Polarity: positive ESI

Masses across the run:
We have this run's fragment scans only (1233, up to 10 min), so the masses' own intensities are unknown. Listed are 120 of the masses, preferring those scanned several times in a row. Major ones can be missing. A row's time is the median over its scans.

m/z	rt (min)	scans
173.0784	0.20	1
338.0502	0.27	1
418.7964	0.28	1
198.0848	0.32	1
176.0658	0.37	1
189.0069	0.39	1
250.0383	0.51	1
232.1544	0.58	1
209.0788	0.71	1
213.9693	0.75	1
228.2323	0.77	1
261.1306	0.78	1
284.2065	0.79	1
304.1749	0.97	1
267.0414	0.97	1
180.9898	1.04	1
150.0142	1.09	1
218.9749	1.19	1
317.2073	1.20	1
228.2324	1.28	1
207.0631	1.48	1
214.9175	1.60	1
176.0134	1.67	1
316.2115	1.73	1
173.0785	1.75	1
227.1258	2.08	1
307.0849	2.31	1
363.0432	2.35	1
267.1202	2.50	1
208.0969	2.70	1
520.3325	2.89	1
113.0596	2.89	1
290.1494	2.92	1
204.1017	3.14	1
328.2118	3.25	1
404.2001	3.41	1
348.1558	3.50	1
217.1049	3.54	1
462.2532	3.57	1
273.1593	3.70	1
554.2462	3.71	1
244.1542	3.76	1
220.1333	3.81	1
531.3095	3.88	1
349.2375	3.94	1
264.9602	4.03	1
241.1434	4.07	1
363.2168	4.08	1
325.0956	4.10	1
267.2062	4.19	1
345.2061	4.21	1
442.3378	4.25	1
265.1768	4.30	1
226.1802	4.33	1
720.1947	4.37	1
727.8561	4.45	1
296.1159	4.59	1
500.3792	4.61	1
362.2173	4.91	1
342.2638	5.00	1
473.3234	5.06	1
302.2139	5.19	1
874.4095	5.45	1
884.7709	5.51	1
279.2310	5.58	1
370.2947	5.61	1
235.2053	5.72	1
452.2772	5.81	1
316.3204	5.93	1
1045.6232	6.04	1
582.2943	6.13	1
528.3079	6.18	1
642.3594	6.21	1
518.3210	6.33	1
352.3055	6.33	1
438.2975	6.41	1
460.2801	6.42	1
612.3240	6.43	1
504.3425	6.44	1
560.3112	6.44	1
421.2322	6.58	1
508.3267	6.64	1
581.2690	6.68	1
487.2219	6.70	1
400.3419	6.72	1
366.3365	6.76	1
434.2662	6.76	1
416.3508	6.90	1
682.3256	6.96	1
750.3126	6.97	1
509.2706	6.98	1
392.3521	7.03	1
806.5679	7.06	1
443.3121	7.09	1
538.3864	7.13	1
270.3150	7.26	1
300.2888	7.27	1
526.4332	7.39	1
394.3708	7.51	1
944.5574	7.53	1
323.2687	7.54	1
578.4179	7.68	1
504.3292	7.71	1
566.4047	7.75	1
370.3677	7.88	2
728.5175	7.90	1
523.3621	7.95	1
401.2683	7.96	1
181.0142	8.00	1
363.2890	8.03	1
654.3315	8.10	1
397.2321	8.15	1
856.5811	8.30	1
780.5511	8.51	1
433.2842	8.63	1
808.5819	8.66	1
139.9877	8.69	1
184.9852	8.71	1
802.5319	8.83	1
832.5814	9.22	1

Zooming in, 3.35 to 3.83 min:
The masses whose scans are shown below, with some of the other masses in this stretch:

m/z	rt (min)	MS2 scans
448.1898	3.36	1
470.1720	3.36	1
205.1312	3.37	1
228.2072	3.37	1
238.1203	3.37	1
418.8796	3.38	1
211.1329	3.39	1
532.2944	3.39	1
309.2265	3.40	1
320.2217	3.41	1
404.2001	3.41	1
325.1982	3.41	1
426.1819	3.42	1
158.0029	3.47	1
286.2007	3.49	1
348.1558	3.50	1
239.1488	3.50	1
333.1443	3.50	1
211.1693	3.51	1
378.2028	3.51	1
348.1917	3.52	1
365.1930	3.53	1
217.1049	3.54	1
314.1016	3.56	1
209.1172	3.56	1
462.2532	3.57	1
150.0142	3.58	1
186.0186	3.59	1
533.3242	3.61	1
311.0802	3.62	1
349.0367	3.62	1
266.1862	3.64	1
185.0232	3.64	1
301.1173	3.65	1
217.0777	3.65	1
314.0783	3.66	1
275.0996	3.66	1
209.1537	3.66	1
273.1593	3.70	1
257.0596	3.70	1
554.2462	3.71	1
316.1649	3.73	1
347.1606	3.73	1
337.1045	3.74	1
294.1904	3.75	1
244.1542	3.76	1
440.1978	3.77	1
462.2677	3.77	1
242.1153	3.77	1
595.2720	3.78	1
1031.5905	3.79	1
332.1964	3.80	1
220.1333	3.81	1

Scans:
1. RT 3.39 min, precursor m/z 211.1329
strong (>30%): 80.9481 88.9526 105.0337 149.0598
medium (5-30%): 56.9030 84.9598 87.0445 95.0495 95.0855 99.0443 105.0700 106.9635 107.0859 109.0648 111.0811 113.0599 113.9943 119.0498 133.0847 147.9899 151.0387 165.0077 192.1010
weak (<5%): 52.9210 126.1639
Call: Tentative composition C12H19O3+. (p = 0.84).
Peaks:
- 149.0598 C9H9O2+
- 113.0599 C6H9O2+
- 111.0811 C7H11O+
- 109.0648 C7H9O+
- 107.0859 C8H11+
- 105.0700 C8H9+
- 105.0337 C7H5O+
- 99.0443 C5H7O2+
- 95.0855 C7H11+
- 95.0495 C6H7O+
- 87.0445 C4H7O2+

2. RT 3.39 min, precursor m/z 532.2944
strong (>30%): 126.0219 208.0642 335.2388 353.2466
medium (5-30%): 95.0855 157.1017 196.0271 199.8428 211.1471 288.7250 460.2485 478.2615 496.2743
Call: Ion C26H46NO8S+, likely [M+H]+ of C26H45NO8S; structure open. (p = 0.98).
Peaks:
- 496.2743 C26H42NO6S+
- 478.2615 C26H40NO5S+
- 460.2485 C23H40O7S+•
- 353.2466 C24H33O2+
- 208.0642 C7H14NO4S+
- 196.0271 C5H10NO5S+
- 157.1017 C12H13+
- 126.0219 C2H8NO3S+
- 95.0855 C7H11+
Possible structures for C26H45NO8S [M+H]+ (probability):
- CC(CCC(=O)NCCS(=O)(=O)O)C1C(O)CC2C3C(O)C(O)C4CC(O)CCC4(C)C3CCC21C (in silico): 0.09
- CC(CCC(=O)NCCS(=O)(=O)O)C1CCC2C3C(O)CC4C(O)C(O)CCC4(C)C3CC(O)C12C: 0.07
- CC(CCC(=O)NCCS(=O)(=O)O)C1CCC2(O)C3C(O)CC4CC(O)CC(O)C4(C)C3CCC12C: 0.07
- not listed: 0.77

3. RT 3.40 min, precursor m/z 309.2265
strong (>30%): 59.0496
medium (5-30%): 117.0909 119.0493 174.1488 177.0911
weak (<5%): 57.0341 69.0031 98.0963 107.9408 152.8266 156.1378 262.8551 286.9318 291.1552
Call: Likely PPG (5), CC(O)COC(C)COC(C)COC(C)COC(C)CO (C15H32O6, [M+H]+). A better scan would help confirm this. (p = 0.71).
Peaks:
- 119.0493 C8H7O+
- 117.0909 C6H13O2+
- 59.0496 C3H7O+
- 57.0341 C3H5O+
Possible structures for C15H32O6 [M+H]+ (probability):
- PPG (5), CC(O)COC(C)COC(C)COC(C)COC(C)CO: 0.71
- CC(O)COC(C)COCC(C)OCC(C)OCC(C)O: 0.11
- not listed: 0.18

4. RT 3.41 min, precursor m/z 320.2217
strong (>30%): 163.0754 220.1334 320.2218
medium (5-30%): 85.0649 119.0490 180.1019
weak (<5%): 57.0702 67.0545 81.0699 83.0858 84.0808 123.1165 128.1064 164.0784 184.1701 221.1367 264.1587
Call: Ion C19H30NO3+, likely [M+H]+ of C19H29NO3; structure open. (p = 0.99). Class: Benzene and substituted derivatives.
Peaks:
- 320.2218 precursor
- 220.1334 C13H18NO2+
- 184.1701 C11H22NO+
- 180.1019 C10H14NO2+
- 163.0754 C10H11O2+
- 123.1165 C9H15+
- 119.0490 C8H7O+
- 85.0649 C5H9O+
- 84.0808 C5H10N+
Possible structures for C19H29NO3 [M+H]+ (probability):
- Cc1ccc(C(=O)OCCN2C(C)(C)CC(O)CC2(C)C)cc1 (in silico): 0.15
- not listed: 0.85

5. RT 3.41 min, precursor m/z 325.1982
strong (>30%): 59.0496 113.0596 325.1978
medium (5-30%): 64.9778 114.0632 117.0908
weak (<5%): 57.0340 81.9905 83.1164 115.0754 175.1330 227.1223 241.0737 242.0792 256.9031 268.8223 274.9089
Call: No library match. Ranked ion formulas (unconfirmed): C16H30NaO5+, score 0.08. Low-mass fragments fit 117.0908 C6H13O2+, 115.0754 C6H11O2+, 113.0596 C6H9O2+, 59.0496 C3H7O+.

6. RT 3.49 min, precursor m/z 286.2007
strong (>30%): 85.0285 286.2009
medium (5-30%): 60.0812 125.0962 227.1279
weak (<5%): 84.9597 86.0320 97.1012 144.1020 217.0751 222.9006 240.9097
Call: The ion is C15H28NO4+. (p = 1.00). Class: Fatty Acyls.
Peaks:
- 286.2009 precursor
- 227.1279 C12H19O4+
- 125.0962 C8H13O+
- 85.0285 C4H5O2+
- 60.0812 C3H10N+

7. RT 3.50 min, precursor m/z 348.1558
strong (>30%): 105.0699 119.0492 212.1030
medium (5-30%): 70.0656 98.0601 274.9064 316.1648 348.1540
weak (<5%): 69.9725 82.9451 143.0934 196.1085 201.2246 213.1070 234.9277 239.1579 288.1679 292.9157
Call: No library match. Ranked ion formulas (unconfirmed): C17H22N3O5+, score 0.32. Low-mass fragments fit 105.0699 C8H9+, 98.0601 C5H8NO+, 70.0656 C4H8N+.

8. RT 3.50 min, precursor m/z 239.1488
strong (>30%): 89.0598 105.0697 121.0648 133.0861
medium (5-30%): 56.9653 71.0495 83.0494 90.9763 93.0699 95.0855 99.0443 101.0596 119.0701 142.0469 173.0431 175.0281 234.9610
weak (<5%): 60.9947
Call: Ion C10H23O6+, likely [M+H]+ of C10H22O6; structure open. (p = 0.93).
Peaks:
- 133.0861 C6H13O3+
- 121.0648 C8H9O+
- 119.0701 C5H11O3+
- 105.0697 C8H9+
- 101.0596 C5H9O2+
- 99.0443 C5H7O2+
- 95.0855 C7H11+
- 93.0699 C7H9+
- 89.0598 C4H9O2+
- 83.0494 C5H7O+
- 71.0495 C4H7O+
Possible structures for C10H22O6 [M+H]+ (probability):
- pentaethylene glycol, OCCOCCOCCOCCOCCO: 0.08
- COCC(O)COCCOCC(O)COC: 0.05
- not listed: 0.87

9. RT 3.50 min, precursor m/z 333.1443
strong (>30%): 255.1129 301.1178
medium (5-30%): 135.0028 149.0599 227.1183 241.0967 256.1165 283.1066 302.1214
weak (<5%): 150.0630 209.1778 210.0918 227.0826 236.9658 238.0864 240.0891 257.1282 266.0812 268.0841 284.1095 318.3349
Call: Ion C17H21N2O5+, likely [M+H]+ of C17H20N2O5; structure open. (p = 0.91).
Peaks:
- 301.1178 C16H17N2O4+
- 283.1066 C16H15N2O3+
- 255.1129 C15H15N2O2+
- 241.0967 C14H13N2O2+
- 227.1183 C14H15N2O+
- 149.0599 C9H9O2+
- 135.0028 C2H3N2O5+

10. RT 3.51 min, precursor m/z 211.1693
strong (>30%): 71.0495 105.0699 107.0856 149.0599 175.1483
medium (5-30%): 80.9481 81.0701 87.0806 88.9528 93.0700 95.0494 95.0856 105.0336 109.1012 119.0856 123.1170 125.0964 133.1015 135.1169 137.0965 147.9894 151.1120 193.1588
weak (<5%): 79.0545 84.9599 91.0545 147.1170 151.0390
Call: The ion is C13H23O2+. (p = 0.98).
Peaks:
- 193.1588 C13H21O+
- 175.1483 C13H19+
- 151.1120 C10H15O+
- 137.0965 C9H13O+
- 135.1169 C10H15+
- 133.1015 C10H13+
- 125.0964 C8H13O+
- 123.1170 C9H15+
- 109.1012 C8H13+
- 107.0856 C8H11+
- 105.0699 C8H9+
- 95.0856 C7H11+
- 95.0494 C6H7O+
- 93.0700 C7H9+
- 91.0545 C7H7+
- 87.0806 C5H11O+
- 81.0701 C6H9+
- 79.0545 C6H7+
- 71.0495 C4H7O+

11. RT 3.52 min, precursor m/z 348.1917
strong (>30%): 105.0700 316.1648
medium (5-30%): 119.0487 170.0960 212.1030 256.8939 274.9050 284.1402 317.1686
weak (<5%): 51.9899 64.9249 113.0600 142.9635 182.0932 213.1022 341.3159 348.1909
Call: Ion C18H26N3O4+, likely [M+H]+ of C18H25N3O4; structure open. (p = 0.88).
Peaks:
- 348.1909 precursor
- 316.1648 C17H22N3O3+
- 284.1402 C16H18N3O2+
- 213.1022 C13H13N2O+
- 212.1030 C9H14N3O3+
- 170.0960 C12H12N+
- 119.0487 C8H7O+
- 105.0700 C8H9+

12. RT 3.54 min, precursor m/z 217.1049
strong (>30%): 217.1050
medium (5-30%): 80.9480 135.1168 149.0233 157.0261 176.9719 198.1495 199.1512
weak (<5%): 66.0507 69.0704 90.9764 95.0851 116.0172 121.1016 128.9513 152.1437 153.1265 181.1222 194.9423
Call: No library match. No formula scored well. Low-mass fragments fit 95.0851 C7H11+.

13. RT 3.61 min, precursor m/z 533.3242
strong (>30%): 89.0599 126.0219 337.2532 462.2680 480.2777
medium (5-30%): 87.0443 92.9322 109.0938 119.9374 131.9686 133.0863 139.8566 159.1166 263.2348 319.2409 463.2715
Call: Tentatively taurohyocholic acid, CC(CCC(=O)NCCS(=O)(=O)O)C1CCC2C3C(O)C(O)C4CC(O)CCC4(C)C3CCC12C or a related isomer (C26H45NO7S, [M+NH4]+). (p = 0.68).
Peaks:
- 480.2777 C26H42NO5S+
- 462.2680 C26H40NO4S+
- 159.1166 C12H15+
- 126.0219 C2H8NO3S+
- 87.0443 C4H7O2+
Possible structures for C26H45NO7S [M+NH4]+ (probability):
- taurohyocholic acid, CC(CCC(=O)NCCS(=O)(=O)O)C1CCC2C3C(O)C(O)C4CC(O)CCC4(C)C3CCC12C: 0.11
- CC(CCC(=O)NCCS(=O)(=O)O)C1CCC2C3(O)CCC4CC(O)CCC4(C)C3CC(O)C12C: 0.09
- not listed: 0.80

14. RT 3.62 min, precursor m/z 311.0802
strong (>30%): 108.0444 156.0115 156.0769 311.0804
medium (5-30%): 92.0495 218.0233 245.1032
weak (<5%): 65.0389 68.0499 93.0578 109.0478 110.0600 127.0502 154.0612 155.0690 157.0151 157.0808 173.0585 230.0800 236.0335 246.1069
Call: Putatively Sulfadimethoxine (C12H14N4O4S, [M+H]+): COc1cc(NS(=O)(=O)c2ccc(N)cc2)nc(OC)n1 Could also be Sulfadoxine (COc1ncnc(NS(=O)(=O)c2ccc(N)cc2)c1OC). (Benzenoids > Benzene and substituted derivatives).
Peaks:
- 311.0804 precursor
- 245.1032 C12H13N4O2+
- 218.0233 C6H8N3O4S+
- 156.0769 C6H10N3O2+
- 156.0115 C6H6NO2S+
- 154.0612 C6H8N3O2+
- 127.0502 C5H7N2O2+
- 110.0600 C6H8NO+
- 108.0444 C6H6NO+
- 92.0495 C6H6N+
- 65.0389 C5H5+

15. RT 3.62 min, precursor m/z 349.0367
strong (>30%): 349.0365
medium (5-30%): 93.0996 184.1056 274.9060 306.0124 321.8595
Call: Comes out with scan 14, and together they fit one molecule, C12H14N4O4S, as [M+H]+ there and [M+K]+ here. The ion is then C12H14KN4O4S+.

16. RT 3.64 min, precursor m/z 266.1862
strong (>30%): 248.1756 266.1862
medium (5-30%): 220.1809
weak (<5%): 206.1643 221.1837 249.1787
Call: Ion C14H24N3O2+, likely [M+H]+ of C14H23N3O2; structure open. (p = 0.87).
Peaks:
- 266.1862 precursor
- 248.1756 C14H22N3O+
- 220.1809 C13H22N3+

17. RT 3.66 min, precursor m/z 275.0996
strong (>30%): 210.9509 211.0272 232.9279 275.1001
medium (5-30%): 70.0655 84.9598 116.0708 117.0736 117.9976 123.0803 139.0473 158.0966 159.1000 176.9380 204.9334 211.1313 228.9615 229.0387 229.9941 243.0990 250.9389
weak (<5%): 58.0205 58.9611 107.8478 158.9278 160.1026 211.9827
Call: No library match. No formula scored well. Low-mass fragments fit 123.0803 C8H11O+, 116.0708 C5H10NO2+, 70.0655 C4H8N+. Often a marker: 70.0655 (proline immonium); isomers are possible.

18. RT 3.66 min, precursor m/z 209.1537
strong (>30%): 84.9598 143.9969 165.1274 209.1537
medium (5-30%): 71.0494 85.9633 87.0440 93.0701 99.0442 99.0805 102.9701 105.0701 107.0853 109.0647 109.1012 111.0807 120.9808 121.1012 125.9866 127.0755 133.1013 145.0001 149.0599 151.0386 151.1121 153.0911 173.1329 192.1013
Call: Tentative composition C13H21O2+. (p = 0.85).
Peaks:
- 209.1537 precursor
- 173.1329 C13H17+
- 165.1274 C11H17O+
- 153.0911 C9H13O2+
- 151.1121 C10H15O+
- 133.1013 C10H13+
- 127.0755 C7H11O2+
- 121.1012 C9H13+
- 111.0807 C7H11O+
- 109.1012 C8H13+
- 109.0647 C7H9O+
- 107.0853 C8H11+
- 105.0701 C8H9+
- 99.0805 C6H11O+
- 99.0442 C5H7O2+
- 93.0701 C7H9+
- 87.0440 C4H7O2+
- 71.0494 C4H7O+

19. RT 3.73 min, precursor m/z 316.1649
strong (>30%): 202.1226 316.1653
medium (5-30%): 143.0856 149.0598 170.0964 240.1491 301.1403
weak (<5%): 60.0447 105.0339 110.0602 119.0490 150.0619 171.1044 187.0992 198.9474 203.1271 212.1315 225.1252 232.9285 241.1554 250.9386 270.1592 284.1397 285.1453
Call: C17H22N3O3+ fits the precursor's mass; [M+H]+ of C17H21N3O3. Structure not assigned.
Peaks:
- 316.1653 precursor
- 284.1397 C16H18N3O2+
- 240.1491 C15H18N3+
- 202.1226 C13H16NO+
- 170.0964 C12H12N+
- 149.0598 C9H9O2+
- 143.0856 C11H11+
- 105.0339 C7H5O+

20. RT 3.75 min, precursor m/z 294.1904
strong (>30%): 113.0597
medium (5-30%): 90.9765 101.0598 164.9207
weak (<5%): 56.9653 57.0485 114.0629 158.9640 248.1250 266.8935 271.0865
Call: Ion C13H28NO6+, likely [M+NH4]+ of C13H24O6; structure open. (p = 0.73).
Peaks:
- 113.0597 C6H9O2+
- 101.0598 C5H9O2+
Possible structures for C13H24O6 [M+NH4]+ (probability):
- C=C(C)C(=O)OCCOCCOCCOCCOC: 0.09
- COCCOCCOCCOCCOC(=O)C1CC1 (in silico): 0.04
- not listed: 0.87

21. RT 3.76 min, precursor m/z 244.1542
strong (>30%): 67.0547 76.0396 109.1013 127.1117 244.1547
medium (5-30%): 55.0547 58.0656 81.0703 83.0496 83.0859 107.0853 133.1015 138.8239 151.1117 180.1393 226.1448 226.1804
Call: The ion is C12H22NO4+. (p = 1.00). Class: Carboxylic acids and derivatives.
Peaks:
- 244.1547 precursor
- 151.1117 C10H15O+
- 133.1015 C10H13+
- 127.1117 C8H15O+
- 109.1013 C8H13+
- 107.0853 C8H11+
- 83.0859 C6H11+
- 83.0496 C5H7O+
- 81.0703 C6H9+
- 76.0396 C2H6NO2+
- 67.0547 C5H7+
- 58.0656 C3H8N+
- 55.0547 C4H7+

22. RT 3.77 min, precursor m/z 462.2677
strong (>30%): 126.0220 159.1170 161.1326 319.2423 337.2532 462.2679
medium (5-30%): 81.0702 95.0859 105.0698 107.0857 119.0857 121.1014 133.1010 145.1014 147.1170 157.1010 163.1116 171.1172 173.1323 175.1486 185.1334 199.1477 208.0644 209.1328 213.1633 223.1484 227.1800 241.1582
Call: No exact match. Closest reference: taurohyocholic acid, CC(CCC(=O)NCCS(=O)(=O)O)C1CCC2C3C(O)C(O)C4CC(O)CCC4(C)C3CCC12C ([M+H-2H2O]+ 480.2778), shifted by -18.0106 (-H2O). Ion formula C26H40NO4S+. Treat the relationship as a lead only.
Peaks:
- 462.2679 precursor
- 337.2532 C24H33O+
- 319.2423 C24H31+
- 227.1800 C17H23+
- 223.1484 C17H19+
- 213.1633 C16H21+
- 209.1328 C16H17+
- 208.0644 C7H14NO4S+
- 199.1477 C15H19+
- 185.1334 C14H17+
- 175.1486 C13H19+
- 173.1323 C13H17+
- 171.1172 C13H15+
- 163.1116 C11H15O+
- 161.1326 C12H17+
- 159.1170 C12H15+
- 157.1010 C12H13+
- 147.1170 C11H15+
- 145.1014 C11H13+
- 133.1010 C10H13+
- 126.0220 C2H8NO3S+
- 121.1014 C9H13+
- 119.0857 C9H11+
- 107.0857 C8H11+
- 105.0698 C8H9+
- 95.0859 C7H11+
- 81.0702 C6H9+

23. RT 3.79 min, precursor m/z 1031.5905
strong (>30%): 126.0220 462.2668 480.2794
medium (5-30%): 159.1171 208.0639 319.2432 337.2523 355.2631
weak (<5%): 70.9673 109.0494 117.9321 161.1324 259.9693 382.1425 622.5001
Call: The ion is C52H91N2O14S2+. (p = 0.99). Class: Steroids and steroid derivatives.
Peaks:
- 622.5001 C41H68NOS+
- 462.2668 C26H40NO4S+
- 355.2631 C24H35O2+
- 319.2432 C24H31+
- 259.9693 C8H6NO5S2+
- 208.0639 C7H14NO4S+
- 161.1324 C12H17+
- 159.1171 C12H15+
- 126.0220 C2H8NO3S+

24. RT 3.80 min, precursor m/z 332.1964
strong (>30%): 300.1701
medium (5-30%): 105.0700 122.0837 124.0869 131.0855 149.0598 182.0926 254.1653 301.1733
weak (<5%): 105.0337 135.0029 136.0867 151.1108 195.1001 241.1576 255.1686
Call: Best formula C18H25N3O3 as [M+H]+; not identified further.
Peaks:
- 300.1701 C17H22N3O2+
- 254.1653 C16H20N3+
- 182.0926 C8H12N3O2+
- 149.0598 C9H9O2+
- 131.0855 C10H11+
- 124.0869 C6H10N3+
- 105.0700 C8H9+

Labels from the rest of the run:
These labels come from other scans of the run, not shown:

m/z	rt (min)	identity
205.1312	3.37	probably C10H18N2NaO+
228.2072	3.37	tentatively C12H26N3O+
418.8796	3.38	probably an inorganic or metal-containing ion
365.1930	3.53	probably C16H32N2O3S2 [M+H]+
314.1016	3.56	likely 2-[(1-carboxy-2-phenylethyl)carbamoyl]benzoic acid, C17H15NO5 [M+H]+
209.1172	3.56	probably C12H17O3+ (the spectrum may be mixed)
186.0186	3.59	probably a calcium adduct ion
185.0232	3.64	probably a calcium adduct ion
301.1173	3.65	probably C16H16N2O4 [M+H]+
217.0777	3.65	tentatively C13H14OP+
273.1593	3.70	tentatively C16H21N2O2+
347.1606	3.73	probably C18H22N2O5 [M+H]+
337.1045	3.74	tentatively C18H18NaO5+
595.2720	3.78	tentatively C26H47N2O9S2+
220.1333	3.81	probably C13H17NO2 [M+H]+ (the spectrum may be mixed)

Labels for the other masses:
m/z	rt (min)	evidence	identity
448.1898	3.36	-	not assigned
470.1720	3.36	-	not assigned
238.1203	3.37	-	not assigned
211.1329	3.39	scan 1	tentatively C12H19O3+
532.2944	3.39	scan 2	probably C26H45NO8S [M+H]+
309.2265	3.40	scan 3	likely PPG (5), C15H32O6 [M+H]+, usually a lab contaminant
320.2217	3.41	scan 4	probably C19H29NO3 [M+H]+
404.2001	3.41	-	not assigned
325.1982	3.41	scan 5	not assigned
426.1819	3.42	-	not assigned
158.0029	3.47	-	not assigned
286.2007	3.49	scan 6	C15H28NO4+
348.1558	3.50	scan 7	not assigned
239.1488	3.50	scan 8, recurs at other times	probably C10H22O6 [M+H]+ (perhaps background, or a peak's tail)
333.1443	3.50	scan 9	probably C17H20N2O5 [M+H]+
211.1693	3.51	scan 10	C13H23O2+
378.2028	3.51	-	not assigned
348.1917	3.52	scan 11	probably C18H25N3O4 [M+H]+
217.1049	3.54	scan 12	not assigned
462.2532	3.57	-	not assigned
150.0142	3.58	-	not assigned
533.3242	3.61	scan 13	tentatively taurohyocholic acid or an isomer, C26H45NO7S [M+NH4]+
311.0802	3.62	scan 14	putatively Sulfadimethoxine or an isomer, C12H14N4O4S [M+H]+, often an added standard
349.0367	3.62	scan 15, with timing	probably [M+K]+ of the molecule that gives 311.0802 (putatively Sulfadimethoxine or an isomer), often an added standard
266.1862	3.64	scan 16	probably C14H23N3O2 [M+H]+
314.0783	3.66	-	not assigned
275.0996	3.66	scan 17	not assigned
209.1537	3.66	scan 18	tentatively C13H21O2+
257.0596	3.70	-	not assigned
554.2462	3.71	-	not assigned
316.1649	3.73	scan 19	probably C17H21N3O3 [M+H]+
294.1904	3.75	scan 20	probably C13H24O6 [M+NH4]+
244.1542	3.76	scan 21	C12H22NO4+
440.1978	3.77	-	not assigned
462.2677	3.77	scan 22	C26H40NO4S+
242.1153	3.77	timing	probably [M+Na]+ of the molecule that gives 220.1333 (C13H17NO2)
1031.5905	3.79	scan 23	C52H91N2O14S2+
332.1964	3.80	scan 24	probably C18H25N3O3 [M+H]+

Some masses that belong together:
- At 3.62 min, 2 masses probably come from one molecule, putatively Sulfadimethoxine or an isomer (C12H14N4O4S), often an added standard: 311.0802 [M+H]+ and 349.0367 [M+K]+.
- At 3.81 min, 2 masses probably come from one molecule, C13H17NO2: 220.1333 [M+H]+ and 242.1153 [M+Na]+.